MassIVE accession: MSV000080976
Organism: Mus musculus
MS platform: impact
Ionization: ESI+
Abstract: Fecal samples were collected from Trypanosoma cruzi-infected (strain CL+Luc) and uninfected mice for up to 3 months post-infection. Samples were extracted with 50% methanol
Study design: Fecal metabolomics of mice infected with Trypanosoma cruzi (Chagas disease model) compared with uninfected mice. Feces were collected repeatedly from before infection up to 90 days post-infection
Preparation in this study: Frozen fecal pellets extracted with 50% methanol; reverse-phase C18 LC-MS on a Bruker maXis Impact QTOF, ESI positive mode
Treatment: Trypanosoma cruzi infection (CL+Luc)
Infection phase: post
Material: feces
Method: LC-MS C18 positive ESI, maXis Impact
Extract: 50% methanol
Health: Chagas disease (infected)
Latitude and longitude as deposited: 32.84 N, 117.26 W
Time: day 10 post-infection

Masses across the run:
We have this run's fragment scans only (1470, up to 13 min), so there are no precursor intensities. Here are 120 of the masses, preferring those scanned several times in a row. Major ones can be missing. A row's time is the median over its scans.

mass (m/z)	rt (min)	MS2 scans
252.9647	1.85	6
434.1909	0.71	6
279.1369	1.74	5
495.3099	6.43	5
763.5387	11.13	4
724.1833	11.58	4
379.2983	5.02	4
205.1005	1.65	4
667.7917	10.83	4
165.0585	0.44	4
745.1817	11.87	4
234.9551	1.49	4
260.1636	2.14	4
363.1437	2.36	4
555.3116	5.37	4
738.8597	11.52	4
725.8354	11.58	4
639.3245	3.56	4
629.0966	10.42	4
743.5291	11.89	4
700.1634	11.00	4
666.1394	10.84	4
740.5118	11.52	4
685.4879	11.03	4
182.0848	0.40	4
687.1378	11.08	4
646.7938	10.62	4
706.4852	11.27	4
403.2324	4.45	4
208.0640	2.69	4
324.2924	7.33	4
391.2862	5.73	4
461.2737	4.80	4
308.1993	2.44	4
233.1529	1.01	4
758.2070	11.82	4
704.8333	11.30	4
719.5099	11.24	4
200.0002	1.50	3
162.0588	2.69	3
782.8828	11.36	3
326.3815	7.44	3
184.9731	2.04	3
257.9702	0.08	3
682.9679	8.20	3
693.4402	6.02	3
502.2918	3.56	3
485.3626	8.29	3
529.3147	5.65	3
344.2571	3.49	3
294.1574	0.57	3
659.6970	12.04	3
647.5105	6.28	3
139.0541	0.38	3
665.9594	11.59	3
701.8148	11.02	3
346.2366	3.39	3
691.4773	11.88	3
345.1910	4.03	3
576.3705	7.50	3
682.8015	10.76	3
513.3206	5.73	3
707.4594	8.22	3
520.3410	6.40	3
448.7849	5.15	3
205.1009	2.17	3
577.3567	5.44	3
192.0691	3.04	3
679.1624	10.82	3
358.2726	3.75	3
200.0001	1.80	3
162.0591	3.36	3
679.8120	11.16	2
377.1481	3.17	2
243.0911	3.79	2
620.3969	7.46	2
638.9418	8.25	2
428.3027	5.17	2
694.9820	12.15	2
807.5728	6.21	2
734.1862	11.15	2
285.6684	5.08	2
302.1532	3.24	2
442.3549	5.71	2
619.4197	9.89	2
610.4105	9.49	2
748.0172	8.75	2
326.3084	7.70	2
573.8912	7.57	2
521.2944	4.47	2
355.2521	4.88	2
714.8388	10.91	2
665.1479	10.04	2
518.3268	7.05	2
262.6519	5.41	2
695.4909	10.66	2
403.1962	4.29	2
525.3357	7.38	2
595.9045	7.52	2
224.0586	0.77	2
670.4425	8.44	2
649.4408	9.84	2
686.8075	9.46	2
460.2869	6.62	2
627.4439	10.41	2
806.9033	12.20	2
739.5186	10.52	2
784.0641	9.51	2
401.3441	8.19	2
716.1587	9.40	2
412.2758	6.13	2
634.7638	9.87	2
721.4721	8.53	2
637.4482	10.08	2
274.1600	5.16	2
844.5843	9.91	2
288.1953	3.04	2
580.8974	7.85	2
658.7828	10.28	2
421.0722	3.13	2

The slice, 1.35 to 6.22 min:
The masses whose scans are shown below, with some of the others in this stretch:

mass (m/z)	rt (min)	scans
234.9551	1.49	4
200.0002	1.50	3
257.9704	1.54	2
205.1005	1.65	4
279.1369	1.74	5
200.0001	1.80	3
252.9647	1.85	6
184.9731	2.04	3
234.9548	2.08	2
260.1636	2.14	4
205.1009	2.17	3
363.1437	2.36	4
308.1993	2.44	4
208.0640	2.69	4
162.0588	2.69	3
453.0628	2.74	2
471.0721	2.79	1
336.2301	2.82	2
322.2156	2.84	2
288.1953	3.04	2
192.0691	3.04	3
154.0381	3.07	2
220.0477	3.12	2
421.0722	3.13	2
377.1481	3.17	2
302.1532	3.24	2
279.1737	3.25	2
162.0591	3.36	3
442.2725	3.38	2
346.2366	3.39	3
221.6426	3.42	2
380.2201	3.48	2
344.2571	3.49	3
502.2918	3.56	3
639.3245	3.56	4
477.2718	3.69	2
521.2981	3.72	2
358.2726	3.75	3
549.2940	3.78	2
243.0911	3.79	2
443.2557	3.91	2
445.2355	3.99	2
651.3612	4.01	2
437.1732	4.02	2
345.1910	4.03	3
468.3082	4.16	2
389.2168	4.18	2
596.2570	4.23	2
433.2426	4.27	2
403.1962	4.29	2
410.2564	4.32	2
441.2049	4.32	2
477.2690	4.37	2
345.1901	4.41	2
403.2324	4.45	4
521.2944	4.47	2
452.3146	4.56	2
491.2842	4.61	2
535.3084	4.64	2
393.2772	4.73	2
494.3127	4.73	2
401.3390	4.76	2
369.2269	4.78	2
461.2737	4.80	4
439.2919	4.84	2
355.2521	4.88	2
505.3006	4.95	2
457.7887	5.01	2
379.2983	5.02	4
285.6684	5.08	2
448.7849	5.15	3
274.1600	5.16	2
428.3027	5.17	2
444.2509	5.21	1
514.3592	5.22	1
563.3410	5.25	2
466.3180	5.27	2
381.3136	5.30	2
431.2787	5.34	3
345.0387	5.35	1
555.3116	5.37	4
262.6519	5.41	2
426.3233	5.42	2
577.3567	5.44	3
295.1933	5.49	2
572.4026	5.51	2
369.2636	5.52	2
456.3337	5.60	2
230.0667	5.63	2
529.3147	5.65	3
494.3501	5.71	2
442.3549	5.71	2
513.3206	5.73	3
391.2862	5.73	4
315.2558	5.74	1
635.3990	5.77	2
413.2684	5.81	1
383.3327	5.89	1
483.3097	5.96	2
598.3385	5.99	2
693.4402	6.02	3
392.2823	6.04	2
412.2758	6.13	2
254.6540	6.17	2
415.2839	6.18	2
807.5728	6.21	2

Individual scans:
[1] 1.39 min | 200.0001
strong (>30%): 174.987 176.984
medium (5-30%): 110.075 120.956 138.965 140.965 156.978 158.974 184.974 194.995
Likely inorganic or metal-containing ion.

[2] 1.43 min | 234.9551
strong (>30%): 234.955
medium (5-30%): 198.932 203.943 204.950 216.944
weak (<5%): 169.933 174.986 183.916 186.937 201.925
Likely inorganic or metal-containing ion.

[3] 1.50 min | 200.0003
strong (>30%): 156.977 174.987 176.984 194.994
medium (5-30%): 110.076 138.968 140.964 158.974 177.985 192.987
Likely inorganic or metal-containing ion.

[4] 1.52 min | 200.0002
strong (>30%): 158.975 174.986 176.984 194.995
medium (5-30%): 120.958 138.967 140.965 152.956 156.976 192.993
Likely inorganic or metal-containing ion.

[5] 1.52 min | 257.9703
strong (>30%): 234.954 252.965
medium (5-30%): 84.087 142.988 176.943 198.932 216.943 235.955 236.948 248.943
Likely inorganic or metal-containing ion.

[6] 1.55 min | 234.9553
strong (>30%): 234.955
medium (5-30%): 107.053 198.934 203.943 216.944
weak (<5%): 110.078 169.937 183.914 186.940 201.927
Likely inorganic or metal-containing ion.

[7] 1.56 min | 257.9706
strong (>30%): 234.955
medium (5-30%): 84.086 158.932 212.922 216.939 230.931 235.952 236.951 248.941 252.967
Likely inorganic or metal-containing ion.

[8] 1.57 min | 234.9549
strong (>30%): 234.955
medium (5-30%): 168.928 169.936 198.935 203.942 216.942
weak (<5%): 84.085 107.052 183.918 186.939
Likely inorganic or metal-containing ion.

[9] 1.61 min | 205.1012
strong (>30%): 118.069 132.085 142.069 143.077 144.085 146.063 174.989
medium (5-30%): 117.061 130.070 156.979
Mass differences fit C2H5NO2 to 130.070.

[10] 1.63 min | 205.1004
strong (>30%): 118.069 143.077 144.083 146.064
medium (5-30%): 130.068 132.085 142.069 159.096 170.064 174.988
Likely formula C11H12N2O2 ([M+H]+, ion C11H13N2O2+). Much of the strong signal is not assigned to this ion.

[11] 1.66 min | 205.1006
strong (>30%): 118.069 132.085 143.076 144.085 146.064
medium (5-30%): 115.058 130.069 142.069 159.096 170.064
Likely formula C11H12N2O2 ([M+H]+, ion C11H13N2O2+). Much of the strong signal is not assigned to this ion.

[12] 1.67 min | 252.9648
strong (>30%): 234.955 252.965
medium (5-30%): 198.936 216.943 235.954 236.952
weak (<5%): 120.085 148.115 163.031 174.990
Likely inorganic or metal-containing ion.

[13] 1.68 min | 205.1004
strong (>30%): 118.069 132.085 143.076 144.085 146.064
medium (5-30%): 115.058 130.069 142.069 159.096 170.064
Likely formula C11H12N2O2 ([M+H]+, ion C11H13N2O2+). Much of the strong signal is not assigned to this ion.

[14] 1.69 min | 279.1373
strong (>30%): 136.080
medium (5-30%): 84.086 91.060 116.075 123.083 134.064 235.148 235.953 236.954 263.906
Best ion formula, uncertain: C14H19N2O4+. This scan alone may not settle the call. Much of the strong signal is not assigned to this ion.

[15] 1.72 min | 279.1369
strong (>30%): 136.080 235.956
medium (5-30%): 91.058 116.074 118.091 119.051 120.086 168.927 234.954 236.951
Best ion formula, uncertain: C14H19N2O4+. This scan alone may not settle the call. Much of the strong signal is not assigned to this ion.

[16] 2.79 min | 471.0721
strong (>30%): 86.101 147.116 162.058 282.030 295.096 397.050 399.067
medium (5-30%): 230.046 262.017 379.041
Candidate ion formulas, none certain: C18H19N2O11S+ 0.18.

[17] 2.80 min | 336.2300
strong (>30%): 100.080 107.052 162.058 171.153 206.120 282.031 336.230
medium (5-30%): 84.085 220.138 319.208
Composition C18H30N3O3+; not identified further. This scan alone may not settle the call. Much of the strong signal is not assigned to this ion.

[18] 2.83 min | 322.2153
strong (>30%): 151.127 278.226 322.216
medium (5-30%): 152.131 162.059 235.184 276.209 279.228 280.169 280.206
Candidate ion formulas, none certain: C15H33NO4P+ 0.12. Mass differences fit C2H2O to 280.206, C3H6 to 280.169, CO2 to 278.226, CH2O2 to 276.209.

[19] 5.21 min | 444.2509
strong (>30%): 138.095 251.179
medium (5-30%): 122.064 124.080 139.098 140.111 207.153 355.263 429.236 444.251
Best ion formula, uncertain: C19H34N5O7+. This spectrum alone may not be enough to confirm it. Much of the strong signal is not assigned to this ion.

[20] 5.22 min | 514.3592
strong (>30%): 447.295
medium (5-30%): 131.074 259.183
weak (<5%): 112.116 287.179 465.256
Likely formula C24H48O10 ([M+NH4]+, ion C24H52NO10+). This scan alone may not settle the call.
Peaks: 447.295 = C23H43O8+
Structure candidates for C24H48O10 [M+NH4]+, most likely first: 0.12 CC(O)COC(C)COC(C)COC(C)COC(C)COC(C)COC(C)COC(C)C(=O)O (in silico) | 0.88 not listed

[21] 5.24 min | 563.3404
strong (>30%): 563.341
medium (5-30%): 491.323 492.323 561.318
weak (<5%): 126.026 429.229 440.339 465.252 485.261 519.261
Best ion formula, uncertain: C27H51N2O8S+. This scan alone may not settle the call.

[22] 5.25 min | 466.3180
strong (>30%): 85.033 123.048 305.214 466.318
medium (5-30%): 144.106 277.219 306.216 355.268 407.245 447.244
Composition C26H44NO6+; not identified further.

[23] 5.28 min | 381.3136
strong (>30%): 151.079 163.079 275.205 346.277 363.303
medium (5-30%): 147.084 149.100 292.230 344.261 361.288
Best ion formula, uncertain: C22H41N2O3+. This scan alone may not settle the call. Much of the strong signal is not assigned to this ion.

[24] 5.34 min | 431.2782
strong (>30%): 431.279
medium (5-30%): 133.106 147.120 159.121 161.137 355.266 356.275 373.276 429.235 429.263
Best ion formula, uncertain: C24H40NaO5+.

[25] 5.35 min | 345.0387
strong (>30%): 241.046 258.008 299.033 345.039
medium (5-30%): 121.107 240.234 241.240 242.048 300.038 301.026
Likely formula C16H12N2O3S2 ([M+H]+, ion C16H13N2O3S2+).
Peaks: 345.039 = C16H13N2O3S2+ (precursor) | 299.033 = C15H11N2OS2+ | 258.008 = C13H8NOS2+
Structure candidates for C16H12N2O3S2 [M+H]+, most likely first: 0.09 COc1ccc2c(ccc3nc(C4=NC(C(=O)O)CS4)sc32)c1 (in silico) | 0.03 O=C(O)C1CSC(C2=NC3=CC(C=c4cc(O)ccc4=C3)S2)=N1 | 0.88 not listed

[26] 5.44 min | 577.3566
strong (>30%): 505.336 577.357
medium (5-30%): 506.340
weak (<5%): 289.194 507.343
Likely formula C27H54O11 ([M+Na]+, ion C27H54NaO11+). This ion alone may not settle the call.

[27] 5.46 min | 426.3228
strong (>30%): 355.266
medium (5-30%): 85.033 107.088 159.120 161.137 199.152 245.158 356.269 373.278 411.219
[M+NH4]+ of C24H40O5; probably cholic acid, CC(CCC(=O)O)C1CCC2C3C(O)CC4CC(O)CCC4(C)C3CC(O)C12C or a near isomer. Likely class: Steroids and steroid derivatives. This scan alone may not settle the call.
Peaks: 373.278 = C24H37O3+ | 355.266 = C24H35O2+
Structure candidates for C24H40O5 [M+NH4]+, most likely first: 0.10 cholic acid, CC(CCC(=O)O)C1CCC2C3C(O)CC4CC(O)CCC4(C)C3CC(O)C12C | 0.05 1,3,12-Trihydroxycholan-24-oic acid, CC(CCC(=O)O)C1CCC2C3CCC4CC(O)CC(O)C4(C)C3CC(O)C12C | 0.03 CC(CCC(=O)O)C1CC(O)C2C3CCC4CC(O)CCC4(C)C3C(O)CC12C | 0.82 not listed

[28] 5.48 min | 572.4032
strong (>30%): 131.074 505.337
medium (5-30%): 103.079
Appears at about the same time as scan 26, and the two masses fit one molecule, C27H54O11, as [M+Na]+ there and [M+NH4]+ here. That would make the ion C27H58NO11+.
Peaks: 505.337 = C26H49O9+

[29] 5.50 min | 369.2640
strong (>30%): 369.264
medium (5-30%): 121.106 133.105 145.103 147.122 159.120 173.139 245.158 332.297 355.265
Best ion formula, uncertain: C21H37O5+. This ion alone may not settle the call.

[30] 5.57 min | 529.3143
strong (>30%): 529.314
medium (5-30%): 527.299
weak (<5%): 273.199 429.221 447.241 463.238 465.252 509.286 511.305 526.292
Best ion formula, uncertain: C29H46NaO7+. This scan alone may not settle the call.

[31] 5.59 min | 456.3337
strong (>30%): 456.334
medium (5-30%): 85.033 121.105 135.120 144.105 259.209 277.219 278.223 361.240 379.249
Best ion formula, uncertain: C25H46NO6+. This scan alone may not settle the call.

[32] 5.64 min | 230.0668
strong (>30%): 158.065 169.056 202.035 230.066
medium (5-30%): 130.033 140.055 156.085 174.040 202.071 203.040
Best ion formula, uncertain: C13H12NOS+. This scan alone may not settle the call.

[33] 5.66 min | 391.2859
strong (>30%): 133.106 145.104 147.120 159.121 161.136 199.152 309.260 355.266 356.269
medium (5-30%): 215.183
Composition C24H39O4+; not identified further. This scan alone may not settle the call. Much of the strong signal is not assigned to this ion.

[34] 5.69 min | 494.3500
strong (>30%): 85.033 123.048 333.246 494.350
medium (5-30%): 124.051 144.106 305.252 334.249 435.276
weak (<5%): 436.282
Best ion formula, uncertain: C28H48NO6+. This scan alone may not settle the call.

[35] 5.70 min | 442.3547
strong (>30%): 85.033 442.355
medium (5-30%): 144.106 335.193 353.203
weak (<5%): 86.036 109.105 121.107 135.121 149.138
Best ion formula, uncertain: C25H48NO5+.

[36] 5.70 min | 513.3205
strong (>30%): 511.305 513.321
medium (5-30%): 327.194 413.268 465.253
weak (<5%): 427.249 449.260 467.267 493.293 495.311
Best ion formula, uncertain: C29H46NaO6+. This scan alone may not settle the call.

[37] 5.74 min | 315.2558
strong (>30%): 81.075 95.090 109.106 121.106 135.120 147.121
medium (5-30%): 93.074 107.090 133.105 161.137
Likely formula C18H34O4 ([M+H]+, ion C18H35O4+). Much of the strong signal is not assigned to this ion.

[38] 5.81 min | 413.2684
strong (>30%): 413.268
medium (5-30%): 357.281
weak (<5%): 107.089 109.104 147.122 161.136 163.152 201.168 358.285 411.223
Likely formula C24H38O4 ([M+Na]+, ion C24H38NaO4+).

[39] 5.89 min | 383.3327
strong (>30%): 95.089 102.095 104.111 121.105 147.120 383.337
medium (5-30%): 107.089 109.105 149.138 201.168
Best ion formula, uncertain: C27H43O+. Much of the strong signal is not assigned to this ion.

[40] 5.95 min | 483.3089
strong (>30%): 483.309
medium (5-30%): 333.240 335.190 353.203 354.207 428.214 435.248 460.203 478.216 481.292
No confident match or formula.

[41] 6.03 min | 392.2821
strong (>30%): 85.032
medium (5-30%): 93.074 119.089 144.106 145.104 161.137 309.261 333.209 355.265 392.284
Best ion formula, uncertain: C23H38NO4+. Much of the strong signal is not assigned to this ion.

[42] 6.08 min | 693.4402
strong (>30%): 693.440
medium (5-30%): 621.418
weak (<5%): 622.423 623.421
Likely formula C33H66O13 ([M+Na]+, ion C33H66NaO13+). This ion alone may not settle the call.
Peaks: 693.440 = C33H66NaO13+ (precursor) | 621.418 = C30H62NaO11+

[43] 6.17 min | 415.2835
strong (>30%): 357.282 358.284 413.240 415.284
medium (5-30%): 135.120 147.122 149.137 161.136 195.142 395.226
Composition C24H40NaO4+; not identified further. This scan alone may not settle the call. Much of the strong signal is not assigned to this ion.

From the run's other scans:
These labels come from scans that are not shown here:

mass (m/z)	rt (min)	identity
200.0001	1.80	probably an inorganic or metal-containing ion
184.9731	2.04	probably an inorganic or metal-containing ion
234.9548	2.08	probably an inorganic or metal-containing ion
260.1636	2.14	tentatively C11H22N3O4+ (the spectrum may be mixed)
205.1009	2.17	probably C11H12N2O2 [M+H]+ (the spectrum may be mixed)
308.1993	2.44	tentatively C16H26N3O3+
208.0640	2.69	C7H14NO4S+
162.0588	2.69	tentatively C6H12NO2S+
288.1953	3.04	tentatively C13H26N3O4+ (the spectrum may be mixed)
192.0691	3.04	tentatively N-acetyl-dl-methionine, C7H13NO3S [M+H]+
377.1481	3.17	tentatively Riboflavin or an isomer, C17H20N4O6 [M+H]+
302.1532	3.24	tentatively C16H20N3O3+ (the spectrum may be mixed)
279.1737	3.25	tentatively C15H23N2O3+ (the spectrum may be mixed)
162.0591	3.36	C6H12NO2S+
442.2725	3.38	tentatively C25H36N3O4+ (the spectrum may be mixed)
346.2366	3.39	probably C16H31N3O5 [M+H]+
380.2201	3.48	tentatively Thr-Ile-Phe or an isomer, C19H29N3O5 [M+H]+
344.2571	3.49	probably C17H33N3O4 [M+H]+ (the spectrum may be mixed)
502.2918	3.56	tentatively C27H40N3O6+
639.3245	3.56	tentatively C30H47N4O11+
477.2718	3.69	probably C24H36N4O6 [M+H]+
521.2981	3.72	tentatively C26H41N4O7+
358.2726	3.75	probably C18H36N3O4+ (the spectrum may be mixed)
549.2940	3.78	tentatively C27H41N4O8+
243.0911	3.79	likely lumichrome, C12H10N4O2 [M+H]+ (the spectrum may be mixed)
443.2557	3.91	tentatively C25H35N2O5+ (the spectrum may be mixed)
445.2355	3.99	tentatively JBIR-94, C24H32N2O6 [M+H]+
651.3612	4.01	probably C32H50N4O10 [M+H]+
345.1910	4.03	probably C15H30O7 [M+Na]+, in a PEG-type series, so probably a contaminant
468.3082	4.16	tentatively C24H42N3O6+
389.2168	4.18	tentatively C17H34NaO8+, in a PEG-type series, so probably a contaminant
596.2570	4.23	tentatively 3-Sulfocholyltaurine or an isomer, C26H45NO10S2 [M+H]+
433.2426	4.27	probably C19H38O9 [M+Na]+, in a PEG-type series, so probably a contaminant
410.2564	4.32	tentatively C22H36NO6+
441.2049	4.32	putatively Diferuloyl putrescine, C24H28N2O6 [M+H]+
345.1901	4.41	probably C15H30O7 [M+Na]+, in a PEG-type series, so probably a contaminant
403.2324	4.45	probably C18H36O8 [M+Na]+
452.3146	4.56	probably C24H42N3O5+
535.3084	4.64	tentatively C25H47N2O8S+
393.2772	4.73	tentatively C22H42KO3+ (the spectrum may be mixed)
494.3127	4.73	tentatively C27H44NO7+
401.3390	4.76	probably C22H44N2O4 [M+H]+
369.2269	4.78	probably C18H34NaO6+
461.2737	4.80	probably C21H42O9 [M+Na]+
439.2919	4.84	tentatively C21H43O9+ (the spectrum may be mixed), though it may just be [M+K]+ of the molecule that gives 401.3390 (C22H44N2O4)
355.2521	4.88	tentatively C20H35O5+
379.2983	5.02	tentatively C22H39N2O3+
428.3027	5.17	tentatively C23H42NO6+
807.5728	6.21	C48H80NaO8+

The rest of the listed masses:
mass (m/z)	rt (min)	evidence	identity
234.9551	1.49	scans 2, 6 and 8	probably an inorganic or metal-containing ion
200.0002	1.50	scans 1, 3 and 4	probably an inorganic or metal-containing ion
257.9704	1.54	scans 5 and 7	probably an inorganic or metal-containing ion
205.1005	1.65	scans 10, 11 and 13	probably C11H12N2O2 [M+H]+ (the spectrum may be mixed)
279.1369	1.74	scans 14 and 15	tentatively C14H19N2O4+ (the spectrum may be mixed)
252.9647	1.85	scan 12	probably an inorganic or metal-containing ion
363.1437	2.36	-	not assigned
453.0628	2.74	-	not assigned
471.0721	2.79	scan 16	not assigned
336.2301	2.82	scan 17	probably C18H30N3O3+ (the spectrum may be mixed)
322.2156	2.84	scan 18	not assigned
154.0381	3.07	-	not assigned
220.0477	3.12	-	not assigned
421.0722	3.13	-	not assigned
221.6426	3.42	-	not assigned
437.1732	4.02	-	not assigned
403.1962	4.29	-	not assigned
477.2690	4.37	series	probably a PEG-type polymer or detergent, one of a series 44.026 Da apart in neutral mass
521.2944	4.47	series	probably a PEG-type polymer or detergent, one of a series 44.026 Da apart in neutral mass
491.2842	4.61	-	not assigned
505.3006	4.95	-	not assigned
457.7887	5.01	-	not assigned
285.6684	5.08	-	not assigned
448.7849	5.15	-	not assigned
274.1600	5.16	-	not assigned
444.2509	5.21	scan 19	tentatively C19H34N5O7+ (the spectrum may be mixed)
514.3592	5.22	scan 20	probably C24H48O10 [M+NH4]+
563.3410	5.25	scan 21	tentatively C27H51N2O8S+
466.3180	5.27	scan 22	probably C26H44NO6+
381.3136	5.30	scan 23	tentatively C22H41N2O3+ (the spectrum may be mixed)
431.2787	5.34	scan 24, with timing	probably [M+Na]+ of the molecule that gives 426.3233 (likely cholic acid or an isomer)
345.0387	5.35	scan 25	probably C16H12N2O3S2 [M+H]+
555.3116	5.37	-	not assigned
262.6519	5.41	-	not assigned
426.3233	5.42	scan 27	likely cholic acid or an isomer, C24H40O5 [M+NH4]+
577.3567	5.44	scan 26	probably C27H54O11 [M+Na]+
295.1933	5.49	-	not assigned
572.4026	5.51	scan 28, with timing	probably [M+NH4]+ of the molecule that gives 577.3567 (C27H54O11)
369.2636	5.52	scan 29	tentatively C21H37O5+
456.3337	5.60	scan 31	tentatively C25H46NO6+
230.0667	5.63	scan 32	tentatively C13H12NOS+
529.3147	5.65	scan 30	tentatively C29H46NaO7+
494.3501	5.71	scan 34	tentatively C28H48NO6+
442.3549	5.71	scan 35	tentatively C25H48NO5+
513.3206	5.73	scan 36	tentatively C29H46NaO6+
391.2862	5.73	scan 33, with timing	probably [M+H]+ of the molecule that gives 413.2684 (C24H38O4)
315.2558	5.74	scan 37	probably C18H34O4 [M+H]+ (the spectrum may be mixed)
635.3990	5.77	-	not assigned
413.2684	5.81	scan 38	probably C24H38O4 [M+Na]+
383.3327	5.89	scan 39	tentatively C27H43O+ (the spectrum may be mixed)
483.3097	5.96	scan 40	not assigned
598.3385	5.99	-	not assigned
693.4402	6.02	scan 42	probably C33H66O13 [M+Na]+
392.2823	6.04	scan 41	tentatively C23H38NO4+ (the spectrum may be mixed)
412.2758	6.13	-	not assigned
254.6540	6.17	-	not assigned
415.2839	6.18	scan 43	probably C24H40NaO4+ (the spectrum may be mixed)

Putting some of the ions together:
- At 5.42 min, 2 masses probably come from one molecule, likely cholic acid or an isomer (C24H40O5): 426.3233 [M+NH4]+ and 431.2787 [M+Na]+.
- At 5.44 min, 2 masses probably come from one molecule, C27H54O11: 577.3567 [M+Na]+ and 572.4026 [M+NH4]+.
- At 5.81 min, 2 masses probably come from one molecule, C24H38O4: 413.2684 [M+Na]+ and 391.2862 [M+H]+.